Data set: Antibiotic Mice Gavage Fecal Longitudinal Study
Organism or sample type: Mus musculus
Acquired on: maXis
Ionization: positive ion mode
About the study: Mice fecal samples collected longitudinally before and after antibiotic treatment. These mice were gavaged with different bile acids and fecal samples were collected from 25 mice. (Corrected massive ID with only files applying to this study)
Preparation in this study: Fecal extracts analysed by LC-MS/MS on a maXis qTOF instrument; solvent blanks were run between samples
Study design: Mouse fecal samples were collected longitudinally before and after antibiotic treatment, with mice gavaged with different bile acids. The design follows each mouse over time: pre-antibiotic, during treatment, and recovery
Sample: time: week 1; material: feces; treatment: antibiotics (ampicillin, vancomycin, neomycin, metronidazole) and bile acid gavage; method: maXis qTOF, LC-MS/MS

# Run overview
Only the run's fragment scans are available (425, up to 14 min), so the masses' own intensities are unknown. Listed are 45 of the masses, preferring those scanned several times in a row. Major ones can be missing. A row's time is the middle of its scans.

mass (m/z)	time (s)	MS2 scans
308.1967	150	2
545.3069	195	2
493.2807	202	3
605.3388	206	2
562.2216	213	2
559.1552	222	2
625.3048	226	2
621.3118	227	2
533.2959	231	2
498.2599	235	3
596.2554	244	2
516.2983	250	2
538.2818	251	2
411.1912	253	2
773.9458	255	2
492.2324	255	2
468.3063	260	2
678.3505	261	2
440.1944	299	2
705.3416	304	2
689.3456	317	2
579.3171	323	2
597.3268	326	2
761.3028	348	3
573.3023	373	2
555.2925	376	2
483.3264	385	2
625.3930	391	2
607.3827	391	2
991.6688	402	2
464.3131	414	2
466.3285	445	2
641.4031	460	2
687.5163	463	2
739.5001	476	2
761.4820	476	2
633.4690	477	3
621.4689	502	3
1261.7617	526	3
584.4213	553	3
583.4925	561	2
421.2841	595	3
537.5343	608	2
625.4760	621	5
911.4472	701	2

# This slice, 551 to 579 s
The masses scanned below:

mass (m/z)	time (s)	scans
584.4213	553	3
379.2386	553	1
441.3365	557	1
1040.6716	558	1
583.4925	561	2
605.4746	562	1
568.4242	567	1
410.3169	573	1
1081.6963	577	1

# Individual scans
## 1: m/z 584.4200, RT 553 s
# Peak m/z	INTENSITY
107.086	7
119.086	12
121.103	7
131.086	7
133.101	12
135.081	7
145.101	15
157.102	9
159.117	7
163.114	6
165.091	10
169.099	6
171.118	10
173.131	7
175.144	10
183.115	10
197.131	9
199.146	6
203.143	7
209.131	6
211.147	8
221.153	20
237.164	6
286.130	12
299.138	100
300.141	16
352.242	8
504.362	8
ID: Small ions: 159.117 C12H15+, 145.101 C11H13+, 135.081 C9H11O+, 133.101 C10H13+, 131.086 C10H11+, 119.086 C9H11+, 107.086 C8H11+.

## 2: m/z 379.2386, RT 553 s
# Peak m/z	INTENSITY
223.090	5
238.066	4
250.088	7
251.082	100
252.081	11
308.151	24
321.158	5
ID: Tentatively 1,4-bis(pentylamino)anthracene-9,10-dione, CCCCCNc1ccc(NCCCCC)c2c1C(=O)c1ccccc1C2=O (C24H30N2O2, [M+H]+). Estimated probability 0.51. Class: Anthracenes.
Possible structures for C24H30N2O2 [M+H]+ (probability):
  0.51 1,4-bis(pentylamino)anthracene-9,10-dione, CCCCCNc1ccc(NCCCCC)c2c1C(=O)c1ccccc1C2=O
  0.10 1,4-bis(3-methylbutylamino)anthracene-9,10-dione, CC(C)CCNc1ccc(NCCC(C)C)c2c1C(=O)c1ccccc1C2=O
  0.39 other
Peak assignments:
  m/z 321.158 C20H21N2O2+ (C4H10 lost)
  m/z 308.151 C19H20N2O2+•
  m/z 251.082 C15H11N2O2+ (C9H20 lost)

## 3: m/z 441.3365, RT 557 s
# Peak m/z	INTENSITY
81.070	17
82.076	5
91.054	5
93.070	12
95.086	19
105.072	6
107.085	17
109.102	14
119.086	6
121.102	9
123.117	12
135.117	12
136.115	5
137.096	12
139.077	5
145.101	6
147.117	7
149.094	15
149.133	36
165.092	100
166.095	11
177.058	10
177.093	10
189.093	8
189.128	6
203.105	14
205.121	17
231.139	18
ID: Ion C29H45O3+, likely [M+H]+ of C29H44O3; structure open. Estimated probability 0.71. Class: Prenol lipids.
Possible structures for C29H44O3 [M+H]+ (probability):
  0.47 Vatiquinone, CC(C)=CCCC(C)=CCCC(C)=CCCC(C)(O)CCC1=C(C)C(=O)C(C)=C(C)C1=O
  0.08 13'-hydroxy-alpha-tocotrienol, CC(=CCCC(C)=CCCC(C)=CCCC1(C)CCc2c(C)c(O)c(C)c(C)c2O1)CO
  0.05 CC(C)=CCCC(C)=CCCC(C)=CCCC1(C)CCc2c(CO)c(O)c(C)c(C)c2O1
  0.40 other
Peak assignments:
  m/z 189.128 C13H17O+
  m/z 165.092 C10H13O2+
  m/z 149.133 C11H17+
  m/z 147.117 C11H15+
  m/z 145.101 C11H13+
  m/z 137.096 C9H13O+
  m/z 135.117 C10H15+
  m/z 123.117 C9H15+
  m/z 119.086 C9H11+
  m/z 109.102 C8H13+
  m/z 107.085 C8H11+
  m/z 95.086 C7H11+
  m/z 93.070 C7H9+
  m/z 91.054 C7H7+
  m/z 81.070 C6H9+

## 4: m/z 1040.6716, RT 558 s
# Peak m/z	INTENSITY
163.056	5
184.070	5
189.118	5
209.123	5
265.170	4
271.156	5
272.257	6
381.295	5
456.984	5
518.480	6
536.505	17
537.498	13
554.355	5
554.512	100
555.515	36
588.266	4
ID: Tentative composition C52H98NO19+. Some main peaks are unassigned, so the spectrum may be mixed.

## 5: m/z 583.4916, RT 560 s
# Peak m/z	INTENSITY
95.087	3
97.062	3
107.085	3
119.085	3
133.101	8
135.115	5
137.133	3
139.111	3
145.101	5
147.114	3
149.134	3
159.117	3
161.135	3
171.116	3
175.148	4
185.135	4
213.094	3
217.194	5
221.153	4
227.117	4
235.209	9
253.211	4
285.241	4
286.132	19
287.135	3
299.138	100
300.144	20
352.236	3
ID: Tentative composition C35H67O6+. Another ion of the same compound would help confirm this. Some main peaks are unassigned, so the spectrum may be mixed.

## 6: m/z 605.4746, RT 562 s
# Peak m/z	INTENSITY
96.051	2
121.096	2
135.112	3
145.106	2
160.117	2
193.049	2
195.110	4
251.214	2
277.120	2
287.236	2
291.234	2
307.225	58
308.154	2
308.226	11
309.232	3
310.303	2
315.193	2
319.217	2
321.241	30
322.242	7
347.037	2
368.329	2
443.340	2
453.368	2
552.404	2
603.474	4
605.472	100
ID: Tentative composition C35H66NaO6+. This scan alone may not settle the call. Estimated probability 0.69.
Peak assignments:
  m/z 605.472 precursor
  m/z 287.236 C20H31O+

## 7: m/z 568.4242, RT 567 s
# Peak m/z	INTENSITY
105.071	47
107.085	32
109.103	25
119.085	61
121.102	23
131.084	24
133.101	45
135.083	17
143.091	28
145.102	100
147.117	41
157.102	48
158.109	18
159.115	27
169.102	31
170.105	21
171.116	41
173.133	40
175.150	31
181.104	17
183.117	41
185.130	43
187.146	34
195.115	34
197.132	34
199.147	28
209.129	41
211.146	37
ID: Small ions: 173.133 C13H17+, 147.117 C11H15+, 145.102 C11H13+, 133.101 C10H13+, 121.102 C9H13+, 119.085 C9H11+, 107.085 C8H11+.

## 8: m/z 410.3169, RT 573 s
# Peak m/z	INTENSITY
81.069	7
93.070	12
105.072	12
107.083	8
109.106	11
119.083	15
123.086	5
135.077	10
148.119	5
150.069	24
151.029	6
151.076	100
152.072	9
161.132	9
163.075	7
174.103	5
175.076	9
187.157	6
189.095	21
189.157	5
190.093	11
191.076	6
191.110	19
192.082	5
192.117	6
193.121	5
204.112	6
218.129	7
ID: Small ions: 161.132 C12H17+, 151.076 C9H11O2+, 93.070 C7H9+.

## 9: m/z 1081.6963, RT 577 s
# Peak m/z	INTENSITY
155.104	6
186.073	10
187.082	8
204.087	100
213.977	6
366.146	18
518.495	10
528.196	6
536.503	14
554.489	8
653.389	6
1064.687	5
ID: Tentatively GA2 t18:0/16:1, CCCCCCCCCC=CCCCCC(=O)NC(COC1OC(CO)C(OC2OC(CO)C(OC3OC(CO)C(O)C(O)C3NC(C)=O)C(O)C2O)C(O)C1O)C(O)C(O)CCCCCCCCCCCCCC or a related isomer (C54H100N2O19, [M+H]+). This scan alone may not settle the call. Estimated probability 0.51.
Peak assignments:
  m/z 518.495 C34H64NO2+
  m/z 204.087 C8H14NO5+

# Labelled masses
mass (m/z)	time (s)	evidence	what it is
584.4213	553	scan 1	no label
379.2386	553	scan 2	tentatively 1,4-bis(pentylamino)anthracene-9,10-dione, C24H30N2O2 [M+H]+, usually a lab contaminant
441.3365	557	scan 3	probably C29H44O3 [M+H]+
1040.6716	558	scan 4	tentatively C52H98NO19+ (the spectrum may be mixed)
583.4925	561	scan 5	tentatively C35H67O6+ (the spectrum may be mixed)
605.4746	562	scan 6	tentatively C35H66NaO6+
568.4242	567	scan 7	no label
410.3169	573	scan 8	no label
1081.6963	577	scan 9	tentatively GA2 t18:0/16:1 or an isomer, C54H100N2O19 [M+H]+